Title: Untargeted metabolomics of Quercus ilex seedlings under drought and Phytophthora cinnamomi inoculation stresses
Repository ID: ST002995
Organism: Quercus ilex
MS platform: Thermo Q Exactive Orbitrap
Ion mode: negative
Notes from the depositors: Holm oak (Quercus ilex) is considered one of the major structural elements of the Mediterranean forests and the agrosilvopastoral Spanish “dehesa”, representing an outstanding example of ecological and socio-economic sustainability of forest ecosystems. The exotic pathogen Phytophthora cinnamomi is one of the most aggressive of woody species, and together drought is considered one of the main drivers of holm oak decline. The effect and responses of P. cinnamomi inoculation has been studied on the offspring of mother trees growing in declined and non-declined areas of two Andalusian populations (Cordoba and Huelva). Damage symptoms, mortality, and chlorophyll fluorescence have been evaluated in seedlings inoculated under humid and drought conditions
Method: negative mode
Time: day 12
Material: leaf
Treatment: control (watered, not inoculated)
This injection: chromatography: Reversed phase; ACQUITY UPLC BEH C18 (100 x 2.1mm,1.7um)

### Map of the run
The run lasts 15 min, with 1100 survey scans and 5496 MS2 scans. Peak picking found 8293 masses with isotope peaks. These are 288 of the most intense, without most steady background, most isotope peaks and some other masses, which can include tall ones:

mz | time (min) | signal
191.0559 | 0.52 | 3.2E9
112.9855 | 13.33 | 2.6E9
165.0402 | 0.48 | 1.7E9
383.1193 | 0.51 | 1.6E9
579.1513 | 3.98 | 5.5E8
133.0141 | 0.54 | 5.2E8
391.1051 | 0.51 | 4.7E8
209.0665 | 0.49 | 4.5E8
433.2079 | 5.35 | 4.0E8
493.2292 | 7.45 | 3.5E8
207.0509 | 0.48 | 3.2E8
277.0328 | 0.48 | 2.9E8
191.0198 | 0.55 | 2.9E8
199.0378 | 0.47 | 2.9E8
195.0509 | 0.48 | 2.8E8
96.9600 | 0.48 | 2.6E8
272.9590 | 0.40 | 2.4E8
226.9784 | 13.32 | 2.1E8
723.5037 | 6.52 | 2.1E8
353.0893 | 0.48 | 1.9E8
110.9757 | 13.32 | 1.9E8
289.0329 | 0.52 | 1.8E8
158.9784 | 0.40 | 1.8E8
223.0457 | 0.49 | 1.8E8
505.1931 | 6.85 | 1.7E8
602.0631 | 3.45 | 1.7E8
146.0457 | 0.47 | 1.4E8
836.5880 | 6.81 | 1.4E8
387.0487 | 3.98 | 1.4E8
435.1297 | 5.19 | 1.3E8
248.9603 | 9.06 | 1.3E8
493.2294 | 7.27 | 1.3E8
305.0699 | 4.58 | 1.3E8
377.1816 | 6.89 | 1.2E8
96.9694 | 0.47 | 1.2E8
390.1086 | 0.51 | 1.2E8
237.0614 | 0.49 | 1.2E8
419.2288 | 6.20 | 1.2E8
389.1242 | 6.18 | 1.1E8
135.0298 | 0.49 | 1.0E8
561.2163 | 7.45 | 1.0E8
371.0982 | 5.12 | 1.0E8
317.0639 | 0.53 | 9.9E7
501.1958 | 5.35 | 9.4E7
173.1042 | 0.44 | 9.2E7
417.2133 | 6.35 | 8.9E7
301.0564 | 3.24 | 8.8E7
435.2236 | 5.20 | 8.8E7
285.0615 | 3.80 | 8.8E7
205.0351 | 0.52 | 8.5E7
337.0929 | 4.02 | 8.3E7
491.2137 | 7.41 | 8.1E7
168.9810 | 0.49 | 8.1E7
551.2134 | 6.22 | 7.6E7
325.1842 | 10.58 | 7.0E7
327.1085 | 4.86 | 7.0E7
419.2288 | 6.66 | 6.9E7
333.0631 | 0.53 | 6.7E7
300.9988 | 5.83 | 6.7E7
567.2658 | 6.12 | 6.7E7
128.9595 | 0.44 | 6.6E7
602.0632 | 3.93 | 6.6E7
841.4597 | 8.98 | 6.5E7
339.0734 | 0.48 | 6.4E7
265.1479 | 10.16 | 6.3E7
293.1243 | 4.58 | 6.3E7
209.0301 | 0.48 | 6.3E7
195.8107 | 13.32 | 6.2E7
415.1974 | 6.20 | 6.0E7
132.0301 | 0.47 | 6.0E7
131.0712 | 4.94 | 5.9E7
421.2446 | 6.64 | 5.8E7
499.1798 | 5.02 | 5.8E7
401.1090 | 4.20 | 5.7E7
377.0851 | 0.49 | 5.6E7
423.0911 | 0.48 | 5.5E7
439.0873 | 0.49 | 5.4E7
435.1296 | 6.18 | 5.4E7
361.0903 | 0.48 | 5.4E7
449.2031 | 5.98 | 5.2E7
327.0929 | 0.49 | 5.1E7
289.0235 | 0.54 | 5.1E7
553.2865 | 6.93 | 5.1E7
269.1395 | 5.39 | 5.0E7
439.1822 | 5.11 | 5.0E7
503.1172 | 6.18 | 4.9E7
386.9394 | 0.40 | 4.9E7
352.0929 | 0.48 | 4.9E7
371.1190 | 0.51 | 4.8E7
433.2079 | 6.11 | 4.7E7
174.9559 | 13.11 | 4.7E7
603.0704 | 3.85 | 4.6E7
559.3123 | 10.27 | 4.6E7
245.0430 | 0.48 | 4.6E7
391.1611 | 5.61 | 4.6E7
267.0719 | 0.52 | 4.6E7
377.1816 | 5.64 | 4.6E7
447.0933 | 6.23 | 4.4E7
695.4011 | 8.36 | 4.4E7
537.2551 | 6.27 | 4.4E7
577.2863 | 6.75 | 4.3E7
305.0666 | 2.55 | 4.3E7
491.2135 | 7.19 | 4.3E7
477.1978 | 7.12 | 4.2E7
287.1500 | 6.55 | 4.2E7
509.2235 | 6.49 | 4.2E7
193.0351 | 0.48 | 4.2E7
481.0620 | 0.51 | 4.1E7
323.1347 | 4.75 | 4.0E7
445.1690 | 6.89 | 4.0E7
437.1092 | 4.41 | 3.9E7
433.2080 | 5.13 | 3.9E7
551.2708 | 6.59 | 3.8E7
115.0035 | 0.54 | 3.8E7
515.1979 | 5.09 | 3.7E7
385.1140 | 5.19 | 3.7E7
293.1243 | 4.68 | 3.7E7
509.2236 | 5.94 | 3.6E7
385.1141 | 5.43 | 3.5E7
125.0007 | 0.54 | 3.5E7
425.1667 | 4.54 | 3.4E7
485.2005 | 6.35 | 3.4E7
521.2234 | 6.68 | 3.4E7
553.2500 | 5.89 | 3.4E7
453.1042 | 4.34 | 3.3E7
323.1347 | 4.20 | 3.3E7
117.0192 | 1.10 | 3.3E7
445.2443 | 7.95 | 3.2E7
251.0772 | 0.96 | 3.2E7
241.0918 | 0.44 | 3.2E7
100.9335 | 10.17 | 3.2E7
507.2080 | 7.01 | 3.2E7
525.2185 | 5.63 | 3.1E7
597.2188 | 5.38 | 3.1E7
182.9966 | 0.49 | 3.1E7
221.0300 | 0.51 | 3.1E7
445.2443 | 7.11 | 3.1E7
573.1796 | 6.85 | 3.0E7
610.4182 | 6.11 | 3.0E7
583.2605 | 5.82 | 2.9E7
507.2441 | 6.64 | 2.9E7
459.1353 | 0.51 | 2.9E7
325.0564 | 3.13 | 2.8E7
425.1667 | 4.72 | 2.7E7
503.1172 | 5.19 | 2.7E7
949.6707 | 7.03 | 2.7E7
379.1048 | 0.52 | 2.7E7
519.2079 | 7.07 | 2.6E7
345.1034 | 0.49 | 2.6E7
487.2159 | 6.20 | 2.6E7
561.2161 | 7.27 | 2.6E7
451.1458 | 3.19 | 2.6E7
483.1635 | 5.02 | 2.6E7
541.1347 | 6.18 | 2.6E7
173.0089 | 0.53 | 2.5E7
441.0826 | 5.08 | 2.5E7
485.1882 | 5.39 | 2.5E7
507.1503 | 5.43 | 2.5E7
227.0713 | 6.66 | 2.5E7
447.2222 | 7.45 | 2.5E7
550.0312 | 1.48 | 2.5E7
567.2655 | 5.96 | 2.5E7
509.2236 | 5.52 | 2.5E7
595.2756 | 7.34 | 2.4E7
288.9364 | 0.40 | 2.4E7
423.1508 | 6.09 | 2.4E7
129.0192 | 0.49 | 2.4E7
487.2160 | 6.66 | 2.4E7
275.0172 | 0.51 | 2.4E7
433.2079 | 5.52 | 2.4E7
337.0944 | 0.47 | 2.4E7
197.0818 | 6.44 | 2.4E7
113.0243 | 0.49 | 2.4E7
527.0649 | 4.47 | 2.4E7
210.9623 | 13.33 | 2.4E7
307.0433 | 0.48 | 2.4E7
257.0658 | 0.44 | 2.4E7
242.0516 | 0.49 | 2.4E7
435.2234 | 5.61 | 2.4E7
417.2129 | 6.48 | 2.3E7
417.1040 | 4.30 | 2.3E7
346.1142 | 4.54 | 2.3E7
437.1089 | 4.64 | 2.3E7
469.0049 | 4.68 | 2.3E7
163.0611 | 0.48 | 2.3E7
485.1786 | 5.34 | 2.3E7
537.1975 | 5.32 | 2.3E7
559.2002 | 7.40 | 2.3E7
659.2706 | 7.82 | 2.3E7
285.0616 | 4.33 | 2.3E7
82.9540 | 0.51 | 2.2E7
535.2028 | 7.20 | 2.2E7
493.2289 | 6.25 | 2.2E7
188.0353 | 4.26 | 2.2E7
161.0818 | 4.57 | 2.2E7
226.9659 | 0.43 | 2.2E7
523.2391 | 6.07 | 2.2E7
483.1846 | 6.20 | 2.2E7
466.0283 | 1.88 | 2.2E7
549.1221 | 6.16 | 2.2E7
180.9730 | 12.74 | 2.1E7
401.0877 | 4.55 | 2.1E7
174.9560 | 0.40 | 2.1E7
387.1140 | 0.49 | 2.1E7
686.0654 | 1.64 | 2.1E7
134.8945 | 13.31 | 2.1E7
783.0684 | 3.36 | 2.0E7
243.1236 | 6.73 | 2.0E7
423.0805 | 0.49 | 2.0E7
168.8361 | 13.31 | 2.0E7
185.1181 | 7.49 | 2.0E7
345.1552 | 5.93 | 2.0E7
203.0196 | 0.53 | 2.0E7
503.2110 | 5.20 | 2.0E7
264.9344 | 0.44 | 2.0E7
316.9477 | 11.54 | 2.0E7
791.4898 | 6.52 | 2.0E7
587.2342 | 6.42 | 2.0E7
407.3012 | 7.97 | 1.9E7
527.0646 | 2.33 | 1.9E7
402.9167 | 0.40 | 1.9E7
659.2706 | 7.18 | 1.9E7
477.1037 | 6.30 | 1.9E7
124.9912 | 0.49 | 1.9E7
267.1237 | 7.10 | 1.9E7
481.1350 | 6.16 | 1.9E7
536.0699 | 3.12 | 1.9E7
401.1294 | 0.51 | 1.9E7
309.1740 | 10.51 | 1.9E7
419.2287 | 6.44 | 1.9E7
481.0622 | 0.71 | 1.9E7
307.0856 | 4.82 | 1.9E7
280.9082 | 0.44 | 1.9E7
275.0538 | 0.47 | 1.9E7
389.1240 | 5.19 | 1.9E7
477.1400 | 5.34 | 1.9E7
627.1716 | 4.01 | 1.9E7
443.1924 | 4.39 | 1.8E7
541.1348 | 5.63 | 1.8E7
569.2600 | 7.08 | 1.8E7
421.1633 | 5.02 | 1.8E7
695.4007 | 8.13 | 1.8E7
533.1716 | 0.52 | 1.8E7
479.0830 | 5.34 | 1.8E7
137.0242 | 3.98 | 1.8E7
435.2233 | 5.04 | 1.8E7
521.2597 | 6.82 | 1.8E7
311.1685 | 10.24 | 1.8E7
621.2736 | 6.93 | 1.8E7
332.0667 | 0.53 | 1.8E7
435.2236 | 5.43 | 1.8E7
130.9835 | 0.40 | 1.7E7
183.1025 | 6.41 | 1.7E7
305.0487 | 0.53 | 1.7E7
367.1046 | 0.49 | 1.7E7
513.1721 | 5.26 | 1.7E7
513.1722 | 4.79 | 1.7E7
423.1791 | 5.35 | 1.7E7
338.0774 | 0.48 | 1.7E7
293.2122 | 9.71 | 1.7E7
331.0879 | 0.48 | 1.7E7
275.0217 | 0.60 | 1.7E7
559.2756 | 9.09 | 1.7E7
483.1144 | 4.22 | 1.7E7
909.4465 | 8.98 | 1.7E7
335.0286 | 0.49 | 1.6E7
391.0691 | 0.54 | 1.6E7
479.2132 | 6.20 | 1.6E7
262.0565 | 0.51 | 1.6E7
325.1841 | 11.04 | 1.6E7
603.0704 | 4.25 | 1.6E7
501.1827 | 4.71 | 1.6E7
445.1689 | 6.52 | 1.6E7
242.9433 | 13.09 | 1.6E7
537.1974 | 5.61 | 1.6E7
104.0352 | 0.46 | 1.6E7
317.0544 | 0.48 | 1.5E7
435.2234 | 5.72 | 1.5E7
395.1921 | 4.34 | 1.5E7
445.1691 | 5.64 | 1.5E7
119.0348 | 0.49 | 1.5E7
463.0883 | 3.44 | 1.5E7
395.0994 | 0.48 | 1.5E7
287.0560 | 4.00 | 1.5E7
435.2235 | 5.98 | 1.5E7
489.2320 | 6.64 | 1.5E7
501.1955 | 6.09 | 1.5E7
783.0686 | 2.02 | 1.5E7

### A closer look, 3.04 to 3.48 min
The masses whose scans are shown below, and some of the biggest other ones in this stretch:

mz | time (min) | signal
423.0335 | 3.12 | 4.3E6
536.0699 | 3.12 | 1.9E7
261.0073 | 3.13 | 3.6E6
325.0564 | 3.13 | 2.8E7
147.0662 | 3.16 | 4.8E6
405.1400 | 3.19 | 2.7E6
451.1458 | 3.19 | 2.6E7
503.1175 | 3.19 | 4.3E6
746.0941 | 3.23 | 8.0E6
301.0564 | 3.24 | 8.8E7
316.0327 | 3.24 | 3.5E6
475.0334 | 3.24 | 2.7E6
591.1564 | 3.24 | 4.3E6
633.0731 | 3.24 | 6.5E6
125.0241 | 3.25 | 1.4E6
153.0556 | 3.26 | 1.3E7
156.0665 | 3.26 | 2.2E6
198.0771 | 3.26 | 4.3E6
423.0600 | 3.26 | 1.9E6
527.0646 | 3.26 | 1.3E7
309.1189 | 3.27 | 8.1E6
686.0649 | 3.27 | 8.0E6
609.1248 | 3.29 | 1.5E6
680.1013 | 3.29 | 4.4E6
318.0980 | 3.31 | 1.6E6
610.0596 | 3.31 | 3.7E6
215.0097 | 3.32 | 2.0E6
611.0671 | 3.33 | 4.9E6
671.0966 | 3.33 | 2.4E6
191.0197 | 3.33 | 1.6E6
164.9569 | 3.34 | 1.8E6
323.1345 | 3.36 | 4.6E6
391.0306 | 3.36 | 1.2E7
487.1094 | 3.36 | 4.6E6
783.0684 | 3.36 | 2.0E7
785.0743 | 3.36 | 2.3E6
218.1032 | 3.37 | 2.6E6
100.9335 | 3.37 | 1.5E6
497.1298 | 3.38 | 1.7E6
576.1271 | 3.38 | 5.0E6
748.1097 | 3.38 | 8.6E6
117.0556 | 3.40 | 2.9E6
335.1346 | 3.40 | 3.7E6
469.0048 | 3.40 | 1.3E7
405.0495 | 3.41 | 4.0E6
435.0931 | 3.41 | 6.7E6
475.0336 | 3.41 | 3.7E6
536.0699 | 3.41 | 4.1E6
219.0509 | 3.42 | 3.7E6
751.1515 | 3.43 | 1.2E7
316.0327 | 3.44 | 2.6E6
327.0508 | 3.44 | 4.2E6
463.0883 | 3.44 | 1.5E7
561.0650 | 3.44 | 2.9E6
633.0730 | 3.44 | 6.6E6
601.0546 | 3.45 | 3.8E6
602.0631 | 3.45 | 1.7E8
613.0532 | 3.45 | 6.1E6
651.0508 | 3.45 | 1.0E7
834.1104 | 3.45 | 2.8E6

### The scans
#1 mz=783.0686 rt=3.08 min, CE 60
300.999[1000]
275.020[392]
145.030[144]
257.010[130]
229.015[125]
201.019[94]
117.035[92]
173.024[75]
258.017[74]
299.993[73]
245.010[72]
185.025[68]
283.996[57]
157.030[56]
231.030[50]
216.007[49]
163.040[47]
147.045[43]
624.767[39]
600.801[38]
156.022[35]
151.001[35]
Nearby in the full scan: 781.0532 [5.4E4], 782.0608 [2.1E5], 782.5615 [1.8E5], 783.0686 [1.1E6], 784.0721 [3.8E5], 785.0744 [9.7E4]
Tentatively O=C1OC2C(O)OC3COC(=O)c4cc(O)c(O)c(O)c4-c4c(cc(O)c(O)c4O)C(=O)OC3C2OC(=O)c2cc(O)c(O)c(O)c2-c2cc1c(O)c(O)c2O or a related isomer (C34H24O22, [M-H]-). Estimated probability 0.52.
Peaks:
117.035 = C8H5O-
145.030 = C9H5O2-
147.045 = C9H7O2-
163.040 = C9H7O3-
231.030 = C12H7O5-
275.020 = C13H7O7-

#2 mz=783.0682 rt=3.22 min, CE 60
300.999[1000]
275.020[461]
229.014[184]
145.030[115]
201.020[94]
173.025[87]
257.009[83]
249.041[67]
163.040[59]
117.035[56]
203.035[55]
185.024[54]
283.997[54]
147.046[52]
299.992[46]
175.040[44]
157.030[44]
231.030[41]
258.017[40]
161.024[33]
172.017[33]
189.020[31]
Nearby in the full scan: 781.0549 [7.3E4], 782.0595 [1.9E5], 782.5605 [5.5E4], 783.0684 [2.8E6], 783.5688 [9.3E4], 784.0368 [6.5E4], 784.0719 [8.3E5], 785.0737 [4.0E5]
Tentatively O=C1OC2C(O)OC3COC(=O)c4cc(O)c(O)c(O)c4-c4c(cc(O)c(O)c4O)C(=O)OC3C2OC(=O)c2cc(O)c(O)c(O)c2-c2cc1c(O)c(O)c2O or a related isomer (C34H24O22, [M-H]-). Estimated probability 0.52. Likely class: Tannins.
Peaks:
117.035 = C8H5O-
145.030 = C9H5O2-
147.046 = C9H7O2-
163.040 = C9H7O3-
175.040 = C10H7O3-
203.035 = C11H7O4-
231.030 = C12H7O5-
249.041 = C12H9O6-
275.020 = C13H7O7-

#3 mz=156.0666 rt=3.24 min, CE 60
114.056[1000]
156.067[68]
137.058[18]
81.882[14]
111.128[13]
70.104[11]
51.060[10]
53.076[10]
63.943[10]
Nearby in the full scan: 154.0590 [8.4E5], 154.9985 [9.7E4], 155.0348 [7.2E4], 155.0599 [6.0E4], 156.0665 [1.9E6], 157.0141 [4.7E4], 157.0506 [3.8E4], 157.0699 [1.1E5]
Tentatively N-acetylproline, CC(=O)N1CCCC1C(=O)O (C7H11NO3, [M-H]-). Estimated probability 0.61.
Peaks:
114.056 = C5H8NO2- loss of C2H2O
156.067 = C7H10NO3- (precursor)
Structure candidates for C7H11NO3 [M-H]-, most likely first:
N-acetylproline, CC(=O)N1CCCC1C(=O)O: 0.61
something else: 0.39

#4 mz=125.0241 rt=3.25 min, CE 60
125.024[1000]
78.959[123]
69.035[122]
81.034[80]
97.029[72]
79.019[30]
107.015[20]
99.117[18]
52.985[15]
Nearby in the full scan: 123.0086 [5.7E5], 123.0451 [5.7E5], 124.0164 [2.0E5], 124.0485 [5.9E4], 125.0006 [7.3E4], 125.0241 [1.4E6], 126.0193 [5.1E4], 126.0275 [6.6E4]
The ion is C6H5O3-. Estimated probability 1.00.
Peaks:
69.035 = C4H5O- loss of C2O2
79.019 = C5H3O- loss of CH2O2
81.034 = C5H5O- loss of CO2
97.029 = C5H5O2- loss of CO
125.024 = C6H5O3- (precursor)

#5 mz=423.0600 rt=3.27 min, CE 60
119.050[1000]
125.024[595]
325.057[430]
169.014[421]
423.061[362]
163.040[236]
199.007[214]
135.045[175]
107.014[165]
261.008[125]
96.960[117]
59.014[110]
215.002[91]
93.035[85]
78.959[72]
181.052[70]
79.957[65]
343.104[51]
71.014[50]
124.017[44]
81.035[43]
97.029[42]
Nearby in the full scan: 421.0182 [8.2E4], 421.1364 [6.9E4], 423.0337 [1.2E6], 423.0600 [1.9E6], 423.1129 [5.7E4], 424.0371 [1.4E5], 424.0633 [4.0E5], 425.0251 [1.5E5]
Likely formula C15H20O12S ([M-H]-, ion C15H19O12S-). Estimated probability 0.91.
Peaks:
59.014 = C2H3O2-
71.014 = C3H3O2-
81.035 = C5H5O-
93.035 = C6H5O-
96.960 = HO4S-
97.029 = C5H5O2-
119.050 = C8H7O-
125.024 = C6H5O3-
135.045 = C8H7O2-
163.040 = C9H7O3-
169.014 = C7H5O5-
181.052 = C9H9O4-
199.007 = C8H7O4S-
215.002 = C8H7O5S-
261.008 = C9H9O7S-
325.057 = C14H13O9-
343.104 = C15H19O9- loss of SO3
423.061 = C15H19O12S- (precursor)
Structure candidates for C15H20O12S [M-H]-, most likely first:
O=C(O)C(Cc1ccc(OS(=O)(=O)O)cc1)OC1OC(CO)C(O)C(O)C1O (in silico): 0.10
O=C(OC1OC(CO)C(O)C(O)C1O)C(O)Cc1ccc(OS(=O)(=O)O)cc1 (in silico): 0.06
something else: 0.84

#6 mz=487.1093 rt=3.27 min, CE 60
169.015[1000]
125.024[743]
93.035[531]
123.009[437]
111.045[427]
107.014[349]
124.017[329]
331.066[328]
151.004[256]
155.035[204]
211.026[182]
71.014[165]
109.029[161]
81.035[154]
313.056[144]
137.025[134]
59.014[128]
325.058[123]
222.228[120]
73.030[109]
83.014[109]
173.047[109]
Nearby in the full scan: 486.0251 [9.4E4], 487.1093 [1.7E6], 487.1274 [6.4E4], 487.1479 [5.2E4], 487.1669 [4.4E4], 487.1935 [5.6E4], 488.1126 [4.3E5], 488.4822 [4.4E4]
The ion is C20H23O14-. Estimated probability 0.99.
Peaks:
59.014 = C2H3O2-
71.014 = C3H3O2-
73.030 = C3H5O2-
81.035 = C5H5O-
83.014 = C4H3O2-
93.035 = C6H5O-
109.029 = C6H5O2-
111.045 = C6H7O2-
124.017 = C6H4O3-•
125.024 = C6H5O3-
137.025 = C7H5O3-
155.035 = C7H7O4-
169.015 = C7H5O5-
173.047 = C7H9O5-
211.026 = C9H7O6-
325.058 = C14H13O9-

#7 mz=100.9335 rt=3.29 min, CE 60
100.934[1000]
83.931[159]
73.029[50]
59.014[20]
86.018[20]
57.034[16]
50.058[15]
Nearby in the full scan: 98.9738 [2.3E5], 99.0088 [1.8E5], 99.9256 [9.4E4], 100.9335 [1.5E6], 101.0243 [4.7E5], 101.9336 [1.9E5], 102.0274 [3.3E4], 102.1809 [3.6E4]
Likely inorganic or metal-containing ion. This scan alone may not settle the call. Estimated probability 0.78.

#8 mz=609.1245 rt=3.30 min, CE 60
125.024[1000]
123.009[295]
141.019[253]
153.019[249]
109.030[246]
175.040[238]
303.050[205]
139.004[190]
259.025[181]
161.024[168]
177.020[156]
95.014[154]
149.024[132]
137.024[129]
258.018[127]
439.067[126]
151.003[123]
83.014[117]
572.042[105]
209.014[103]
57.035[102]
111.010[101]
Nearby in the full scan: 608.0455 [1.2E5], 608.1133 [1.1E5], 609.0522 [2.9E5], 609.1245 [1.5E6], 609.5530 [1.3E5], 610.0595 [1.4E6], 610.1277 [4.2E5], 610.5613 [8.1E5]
Ion formula probably C30H25O14-. Estimated probability 0.90.
Peaks:
57.035 = C3H5O-
83.014 = C4H3O2-
95.014 = C5H3O2-
109.030 = C6H5O2-
111.010 = C5H3O3-
125.024 = C6H5O3-
137.024 = C7H5O3-
141.019 = C6H5O4-
149.024 = C8H5O3-
153.019 = C7H5O4-
161.024 = C9H5O3-
175.040 = C10H7O3-
177.020 = C9H5O4-
259.025 = C13H7O6-
303.050 = C15H11O7-
439.067 = C22H15O10-
Structure candidates for C30H26O14 [M-H]-, most likely first:
Prodelphiniline, Oc1cc(O)c2c(c1)OC(c1ccc(O)c(O)c1)C(OC1(c3cc(O)c(O)c(O)c3)Oc3cc(O)cc(O)c3C(O)C1O)C2: 0.21
something else: 0.79

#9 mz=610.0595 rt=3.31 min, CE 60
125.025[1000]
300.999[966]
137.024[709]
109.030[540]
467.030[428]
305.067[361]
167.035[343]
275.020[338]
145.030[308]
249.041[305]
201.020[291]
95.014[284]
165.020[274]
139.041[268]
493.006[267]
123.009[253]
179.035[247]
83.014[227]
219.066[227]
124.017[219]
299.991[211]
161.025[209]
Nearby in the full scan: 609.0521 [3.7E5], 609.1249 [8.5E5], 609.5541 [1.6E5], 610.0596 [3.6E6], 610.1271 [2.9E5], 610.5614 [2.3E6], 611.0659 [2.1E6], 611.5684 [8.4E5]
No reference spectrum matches. No confident formula. Low-mass fragments fit 125.025 C6H5O3-, 109.030 C6H5O2-, 95.014 C5H3O2-, 83.014 C4H3O2-.

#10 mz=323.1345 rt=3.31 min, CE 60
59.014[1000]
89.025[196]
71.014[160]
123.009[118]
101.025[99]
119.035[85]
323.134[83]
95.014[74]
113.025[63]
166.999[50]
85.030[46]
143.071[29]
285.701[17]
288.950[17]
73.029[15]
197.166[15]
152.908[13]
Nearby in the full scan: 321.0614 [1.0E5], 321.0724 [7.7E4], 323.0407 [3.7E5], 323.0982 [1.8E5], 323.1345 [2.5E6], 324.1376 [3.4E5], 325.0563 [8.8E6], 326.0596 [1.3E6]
The ion is C13H23O9-. Estimated probability 1.00.
Peaks:
59.014 = C2H3O2-
71.014 = C3H3O2-
85.030 = C4H5O2-
89.025 = C3H5O3-
95.014 = C5H3O2-
101.025 = C4H5O3-
113.025 = C5H5O3-
119.035 = C4H7O4-
323.134 = C13H23O9- (precursor)

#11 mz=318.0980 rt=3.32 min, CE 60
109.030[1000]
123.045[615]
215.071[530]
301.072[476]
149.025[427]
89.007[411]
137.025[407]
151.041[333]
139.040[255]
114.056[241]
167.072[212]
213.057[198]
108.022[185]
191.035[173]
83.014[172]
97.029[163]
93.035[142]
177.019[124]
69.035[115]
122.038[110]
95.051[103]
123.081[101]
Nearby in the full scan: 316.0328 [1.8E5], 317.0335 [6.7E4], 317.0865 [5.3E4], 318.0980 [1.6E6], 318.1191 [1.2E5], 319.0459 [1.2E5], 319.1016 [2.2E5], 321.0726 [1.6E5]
Likely formula C16H17NO6 ([M-H]-, ion C16H16NO6-). Estimated probability 0.84.
Peaks:
69.035 = C4H5O-
83.014 = C4H3O2-
93.035 = C6H5O-
95.051 = C6H7O-
97.029 = C5H5O2-
108.022 = C6H4O2-•
109.030 = C6H5O2-
114.056 = C5H8NO2-
122.038 = C7H6O2-•
123.045 = C7H7O2-
123.081 = C8H11O-
137.025 = C7H5O3-
139.040 = C7H7O3-
149.025 = C8H5O3-
151.041 = C8H7O3-
167.072 = C9H11O3-
177.019 = C9H5O4-
191.035 = C10H7O4-
215.071 = C13H11O3-
301.072 = C16H13O6- loss of NH3

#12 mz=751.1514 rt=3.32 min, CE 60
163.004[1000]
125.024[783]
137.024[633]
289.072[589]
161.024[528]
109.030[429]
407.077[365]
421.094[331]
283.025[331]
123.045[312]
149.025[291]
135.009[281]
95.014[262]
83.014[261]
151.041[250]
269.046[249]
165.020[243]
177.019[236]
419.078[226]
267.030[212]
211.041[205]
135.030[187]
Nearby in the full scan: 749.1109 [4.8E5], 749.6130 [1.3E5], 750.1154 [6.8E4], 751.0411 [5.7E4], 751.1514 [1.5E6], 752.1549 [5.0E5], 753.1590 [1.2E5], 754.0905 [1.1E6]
The ion is C36H31O18-. Estimated probability 0.93. Likely class: Flavonoids.
Peaks:
83.014 = C4H3O2-
95.014 = C5H3O2-
109.030 = C6H5O2-
123.045 = C7H7O2-
125.024 = C6H5O3-
135.030 = C4H7O5-
137.024 = C7H5O3-
149.025 = C8H5O3-
151.041 = C8H7O3-
161.024 = C9H5O3-
165.020 = C8H5O4-
177.019 = C9H5O4-
211.041 = C13H7O3-
269.046 = C15H9O5-
289.072 = C15H13O6-
407.077 = C22H15O8-
419.078 = C23H15O8-
421.094 = C23H17O8-

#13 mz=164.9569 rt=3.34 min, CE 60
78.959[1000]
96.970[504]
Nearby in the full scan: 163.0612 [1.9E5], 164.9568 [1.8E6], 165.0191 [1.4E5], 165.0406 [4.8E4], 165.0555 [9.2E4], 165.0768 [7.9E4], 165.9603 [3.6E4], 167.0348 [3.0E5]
Tentatively dihydroxymethyl dihydrogen phosphate, O=P(O)(O)OC(O)O or a related isomer (CH5O6P, [M+Na-2H]-). Another ion of the same compound would help confirm this. Estimated probability 0.50.
Peaks:
78.959 = O3P- loss of CH3NaO3
96.970 = H2O4P- loss of CHNaO2

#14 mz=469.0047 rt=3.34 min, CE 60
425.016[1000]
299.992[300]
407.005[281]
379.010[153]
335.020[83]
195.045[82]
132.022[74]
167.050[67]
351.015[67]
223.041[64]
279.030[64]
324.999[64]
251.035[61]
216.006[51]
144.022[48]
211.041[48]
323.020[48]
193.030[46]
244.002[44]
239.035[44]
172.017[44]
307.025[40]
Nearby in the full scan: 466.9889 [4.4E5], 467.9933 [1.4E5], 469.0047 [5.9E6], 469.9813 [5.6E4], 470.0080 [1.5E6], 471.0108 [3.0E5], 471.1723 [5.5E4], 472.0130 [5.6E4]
Likely formula C21H10O13 ([M-H]-, ion C21H9O13-). Estimated probability 0.96.
Structure candidates for C21H10O13 [M-H]-, most likely first:
Flavogallonic acid, O=C(O)c1cc(O)c(O)c(O)c1-c1c(O)c(O)c2oc(=O)c3cc(O)c(O)c4oc(=O)c1c2c43: 0.44
Valoneic acid dilactone, O=C(O)c1cc(O)c(O)c(O)c1Oc1cc2c(=O)oc3c(O)c(O)cc4c(=O)oc(c1O)c2c34: 0.08
something else: 0.48

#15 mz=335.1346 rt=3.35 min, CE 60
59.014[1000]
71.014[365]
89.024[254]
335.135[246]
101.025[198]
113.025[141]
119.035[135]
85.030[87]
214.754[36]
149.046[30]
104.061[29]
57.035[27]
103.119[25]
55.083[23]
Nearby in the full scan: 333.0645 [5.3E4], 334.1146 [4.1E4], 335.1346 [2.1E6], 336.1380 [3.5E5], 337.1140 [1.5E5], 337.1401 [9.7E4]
Likely formula C14H24O9 ([M-H]-, ion C14H23O9-). Estimated probability 0.98.
Peaks:
59.014 = C2H3O2-
71.014 = C3H3O2-
85.030 = C4H5O2-
89.024 = C3H5O3-
101.025 = C4H5O3-
113.025 = C5H5O3-
119.035 = C4H7O4-
335.135 = C14H23O9- (precursor)

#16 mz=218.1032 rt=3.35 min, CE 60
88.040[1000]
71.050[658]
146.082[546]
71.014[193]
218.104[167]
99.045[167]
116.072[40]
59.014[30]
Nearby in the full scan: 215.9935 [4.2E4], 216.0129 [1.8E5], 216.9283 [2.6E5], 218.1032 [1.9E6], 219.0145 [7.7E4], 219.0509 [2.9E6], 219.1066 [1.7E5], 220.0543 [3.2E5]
Putatively pantothenic acid (C9H17NO5, [M-H]-): CC(C)(CO)C(O)C(=O)NCCC(=O)O.
Peaks:
59.014 = C2H3O2- acetate or sugar cross-ring ion
71.014 = C3H3O2-
71.050 = C4H7O-
88.040 = C3H6NO2-
99.045 = C5H7O2-
116.072 = C5H10NO2-
146.082 = C6H12NO3- loss of C3H4O2
218.104 = C9H16NO5- (precursor)

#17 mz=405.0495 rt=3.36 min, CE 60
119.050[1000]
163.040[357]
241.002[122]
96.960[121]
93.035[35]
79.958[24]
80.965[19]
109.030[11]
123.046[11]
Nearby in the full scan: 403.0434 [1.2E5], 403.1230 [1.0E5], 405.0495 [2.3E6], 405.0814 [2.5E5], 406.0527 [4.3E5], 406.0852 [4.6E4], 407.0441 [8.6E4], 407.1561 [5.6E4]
Likely formula C15H18O11S ([M-H]-, ion C15H17O11S-). Estimated probability 0.99.
Peaks:
96.960 = HO4S-
119.050 = C8H7O-
163.040 = C9H7O3-
241.002 = C6H9O8S-
Structure candidates for C15H18O11S [M-H]-, most likely first:
O=C(O)C=Cc1ccc(OC2OC(CO)C(O)C(O)C2OS(=O)(=O)O)cc1 (in silico): 0.06
O=C(O)C=Cc1ccccc1OC1OC(CO)C(O)C(O)C1OS(=O)(=O)O (in silico): 0.06
O=C(C=Cc1ccc(O)cc1)OC1OC(CO)C(O)C(O)C1OS(=O)(=O)O: 0.05
something else: 0.83

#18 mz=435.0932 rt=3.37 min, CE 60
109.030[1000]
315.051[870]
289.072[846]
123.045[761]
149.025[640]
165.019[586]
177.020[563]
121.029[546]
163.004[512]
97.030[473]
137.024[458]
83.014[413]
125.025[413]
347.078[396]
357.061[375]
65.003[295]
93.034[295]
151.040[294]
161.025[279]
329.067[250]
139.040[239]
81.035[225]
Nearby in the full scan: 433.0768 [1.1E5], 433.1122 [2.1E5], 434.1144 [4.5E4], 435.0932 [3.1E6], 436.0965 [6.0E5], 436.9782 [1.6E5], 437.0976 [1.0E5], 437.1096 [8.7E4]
Likely formula C20H20O11 ([M-H]-, ion C20H19O11-). Estimated probability 0.99. Likely class: Flavonoids.
Peaks:
65.003 = C4HO-
81.035 = C5H5O-
83.014 = C4H3O2-
93.034 = C6H5O-
97.030 = C5H5O2-
109.030 = C6H5O2-
121.029 = C7H5O2-
123.045 = C7H7O2-
125.025 = C6H5O3-
137.024 = C7H5O3-
139.040 = C7H7O3-
149.025 = C8H5O3-
151.040 = C8H7O3-
161.025 = C9H5O3-
165.019 = C8H5O4-
177.020 = C9H5O4-
289.072 = C15H13O6-
315.051 = C16H11O7-
329.067 = C17H13O7-
347.078 = C17H15O8- loss of C3H4O3

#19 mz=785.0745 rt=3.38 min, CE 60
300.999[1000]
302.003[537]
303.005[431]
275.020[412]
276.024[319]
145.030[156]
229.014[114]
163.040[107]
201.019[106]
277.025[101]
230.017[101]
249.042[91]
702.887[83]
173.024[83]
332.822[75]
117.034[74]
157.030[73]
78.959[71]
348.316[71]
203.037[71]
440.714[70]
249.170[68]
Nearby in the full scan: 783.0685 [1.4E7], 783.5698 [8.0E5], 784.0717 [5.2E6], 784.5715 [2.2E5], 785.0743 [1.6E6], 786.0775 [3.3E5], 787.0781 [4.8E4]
Likely formula C34H24O22 ([M-H]-, ion C34H23O22-). The selected precursor is its M+2 isotope peak. Estimated probability 0.76.

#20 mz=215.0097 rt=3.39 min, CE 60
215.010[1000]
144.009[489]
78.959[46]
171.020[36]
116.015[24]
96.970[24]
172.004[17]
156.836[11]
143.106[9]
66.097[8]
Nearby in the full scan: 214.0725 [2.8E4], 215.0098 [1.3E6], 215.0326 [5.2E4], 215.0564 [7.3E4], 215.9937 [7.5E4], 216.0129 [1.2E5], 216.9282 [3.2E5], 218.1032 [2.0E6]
Likely formula C10H4N2O4 ([M-H]-, ion C10H3N2O4-). Estimated probability 0.99.
Structure candidates for C10H4N2O4 [M-H]-, most likely first:
pyrrolo[3,4-f]isoindole-1,3,5,7-tetrone, O=c1[nH]c(=O)c2cc3c(=O)[nH]c(=O)c3cc12: 0.49
pyrrolo[3,4-e]isoindole-1,3,6,8-tetrone, O=c1[nH]c(=O)c2c1ccc1c(=O)[nH]c(=O)c12: 0.11
3,5-diiminofuro[3,4-f][2]benzofuran-1,7-dione, N=c1oc(=O)c2cc3c(=O)oc(=N)c3cc12: 0.04
something else: 0.36

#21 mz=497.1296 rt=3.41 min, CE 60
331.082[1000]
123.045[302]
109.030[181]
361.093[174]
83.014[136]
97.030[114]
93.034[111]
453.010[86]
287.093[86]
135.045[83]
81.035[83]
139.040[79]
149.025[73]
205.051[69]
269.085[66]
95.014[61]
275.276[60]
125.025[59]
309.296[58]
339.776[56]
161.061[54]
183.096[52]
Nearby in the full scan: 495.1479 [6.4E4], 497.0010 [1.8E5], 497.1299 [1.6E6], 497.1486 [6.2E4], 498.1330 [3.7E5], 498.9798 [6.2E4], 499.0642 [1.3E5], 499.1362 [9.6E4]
The ion is C22H25O13-. Estimated probability 1.00.
Peaks:
81.035 = C5H5O-
83.014 = C4H3O2-
93.034 = C6H5O-
95.014 = C5H3O2-
97.030 = C5H5O2-
109.030 = C6H5O2-
123.045 = C7H7O2-
125.025 = C6H5O3-
135.045 = C8H7O2-
139.040 = C7H7O3-
149.025 = C8H5O3-
161.061 = C10H9O2-
205.051 = C11H9O4-
287.093 = C16H15O5-
331.082 = C17H15O7-
361.093 = C18H17O8-

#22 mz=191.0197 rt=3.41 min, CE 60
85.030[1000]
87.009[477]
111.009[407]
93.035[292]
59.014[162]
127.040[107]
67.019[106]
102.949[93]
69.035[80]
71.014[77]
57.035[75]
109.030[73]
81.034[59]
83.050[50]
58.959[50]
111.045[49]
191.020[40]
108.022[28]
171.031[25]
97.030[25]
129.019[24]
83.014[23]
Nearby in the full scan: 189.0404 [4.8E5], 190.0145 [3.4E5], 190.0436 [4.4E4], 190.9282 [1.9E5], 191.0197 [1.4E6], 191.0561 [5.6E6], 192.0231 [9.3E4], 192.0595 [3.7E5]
Tentative: Citric acid (C6H8O7, [M-H]-), O=C(O)CC(O)(CC(=O)O)C(=O)O, or a close isomer.
Peaks:
57.035 = C3H5O-
59.014 = C2H3O2-
67.019 = C4H3O-
85.030 = C4H5O2-
87.009 = C3H3O3-
111.009 = C5H3O3- loss of CH4O4
129.019 = C5H5O4- loss of CH2O3
191.020 = C6H7O7- (precursor)

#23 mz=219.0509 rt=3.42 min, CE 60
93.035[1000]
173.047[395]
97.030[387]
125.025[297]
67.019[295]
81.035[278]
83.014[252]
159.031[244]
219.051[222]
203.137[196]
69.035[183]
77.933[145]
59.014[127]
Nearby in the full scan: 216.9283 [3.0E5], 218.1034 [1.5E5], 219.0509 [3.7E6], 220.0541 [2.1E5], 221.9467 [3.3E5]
The ion is C8H11O7-. Estimated probability 1.00.
Peaks:
59.014 = C2H3O2-
67.019 = C4H3O-
69.035 = C4H5O-
81.035 = C5H5O-
83.014 = C4H3O2-
93.035 = C6H5O-
97.030 = C5H5O2-
125.025 = C6H5O3- loss of C2H6O4
159.031 = C6H7O5- loss of C2H4O2
173.047 = C7H9O5- loss of CH2O2
219.051 = C8H11O7- (precursor)

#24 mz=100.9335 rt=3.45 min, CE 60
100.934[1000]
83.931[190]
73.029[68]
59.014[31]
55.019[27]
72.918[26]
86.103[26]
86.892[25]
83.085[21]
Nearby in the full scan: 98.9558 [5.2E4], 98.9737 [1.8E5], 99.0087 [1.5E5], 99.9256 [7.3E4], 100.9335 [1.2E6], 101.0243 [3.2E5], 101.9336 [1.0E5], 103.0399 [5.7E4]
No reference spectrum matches. No confident formula.

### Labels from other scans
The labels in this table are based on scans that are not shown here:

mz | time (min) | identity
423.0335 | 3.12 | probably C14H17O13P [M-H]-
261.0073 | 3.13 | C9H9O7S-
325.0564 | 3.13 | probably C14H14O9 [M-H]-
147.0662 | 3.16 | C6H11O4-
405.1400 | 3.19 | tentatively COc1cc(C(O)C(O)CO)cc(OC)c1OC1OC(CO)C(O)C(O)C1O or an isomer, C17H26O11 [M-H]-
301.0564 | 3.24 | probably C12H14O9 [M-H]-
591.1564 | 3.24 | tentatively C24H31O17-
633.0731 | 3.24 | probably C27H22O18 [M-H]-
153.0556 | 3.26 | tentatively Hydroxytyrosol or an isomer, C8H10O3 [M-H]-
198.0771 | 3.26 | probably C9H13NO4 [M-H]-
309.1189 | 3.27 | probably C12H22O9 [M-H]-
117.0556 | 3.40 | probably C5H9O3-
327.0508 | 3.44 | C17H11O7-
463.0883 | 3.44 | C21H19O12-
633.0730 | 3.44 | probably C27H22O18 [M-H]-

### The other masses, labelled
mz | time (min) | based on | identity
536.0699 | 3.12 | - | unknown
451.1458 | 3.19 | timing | probably [M+HCOO]- of the molecule that gives 405.1400 (C17H26O11)
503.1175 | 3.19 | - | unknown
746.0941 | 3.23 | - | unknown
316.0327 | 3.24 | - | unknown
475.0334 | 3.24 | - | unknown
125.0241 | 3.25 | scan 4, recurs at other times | C6H5O3- (perhaps background, or a peak's tail)
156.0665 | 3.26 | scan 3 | tentatively N-acetylproline, C7H11NO3 [M-H]-
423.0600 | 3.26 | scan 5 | probably C15H20O12S [M-H]-
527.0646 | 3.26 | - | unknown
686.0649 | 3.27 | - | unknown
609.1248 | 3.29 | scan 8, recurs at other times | tentatively C30H25O14- (perhaps background, or a peak's tail)
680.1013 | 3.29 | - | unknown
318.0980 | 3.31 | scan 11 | probably C16H17NO6 [M-H]-
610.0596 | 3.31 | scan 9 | unknown
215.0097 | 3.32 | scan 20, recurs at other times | probably C10H4N2O4 [M-H]- (perhaps background, or a peak's tail)
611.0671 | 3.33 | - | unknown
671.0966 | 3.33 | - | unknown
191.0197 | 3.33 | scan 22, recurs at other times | tentatively Citric acid or an isomer, C6H8O7 [M-H]- (perhaps background, or a peak's tail)
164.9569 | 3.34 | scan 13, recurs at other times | tentatively dihydroxymethyl dihydrogen phosphate or an isomer, CH5O6P [M+Na-2H]- (perhaps background, or a peak's tail)
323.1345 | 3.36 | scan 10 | C13H23O9-
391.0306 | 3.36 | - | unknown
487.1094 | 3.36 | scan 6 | C20H23O14-
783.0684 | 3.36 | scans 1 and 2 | tentatively O=C1OC2C(O)OC3COC(=O)c4cc(O)c(O)c(O)c4-c4c(cc(O)c(O)c4O)C(=O)OC3C2OC(=O)c2cc(O)c(O)c(O)c2-c2cc1c(O)c(O)c2O or an isomer, C34H24O22 [M-H]-
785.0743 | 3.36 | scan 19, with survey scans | probably an isotope peak of 783.0684
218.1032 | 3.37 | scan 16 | putatively pantothenic acid, C9H17NO5 [M-H]-
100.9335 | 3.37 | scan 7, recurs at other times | probably an inorganic or metal-containing ion (perhaps background, or a peak's tail)
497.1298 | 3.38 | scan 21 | C22H25O13-
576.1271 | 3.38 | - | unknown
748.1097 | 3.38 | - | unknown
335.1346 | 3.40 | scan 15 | probably C14H24O9 [M-H]-
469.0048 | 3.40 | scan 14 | probably C21H10O13 [M-H]-
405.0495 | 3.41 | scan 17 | probably C15H18O11S [M-H]-
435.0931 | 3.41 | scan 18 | probably C20H20O11 [M-H]-
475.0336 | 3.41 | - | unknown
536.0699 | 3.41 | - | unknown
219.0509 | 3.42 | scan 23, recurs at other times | C8H11O7- (perhaps background, or a peak's tail)
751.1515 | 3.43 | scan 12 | C36H31O18-
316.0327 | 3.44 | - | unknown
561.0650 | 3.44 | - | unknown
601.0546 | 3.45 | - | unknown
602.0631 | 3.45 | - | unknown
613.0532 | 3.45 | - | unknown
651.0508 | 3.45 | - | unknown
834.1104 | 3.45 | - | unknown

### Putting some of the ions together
- At 3.19 min, 2 masses probably come from one molecule, tentatively COc1cc(C(O)C(O)CO)cc(OC)c1OC1OC(CO)C(O)C(O)C1O or an isomer (C17H26O11): 405.1400 [M-H]- and 451.1458 [M+HCOO]-.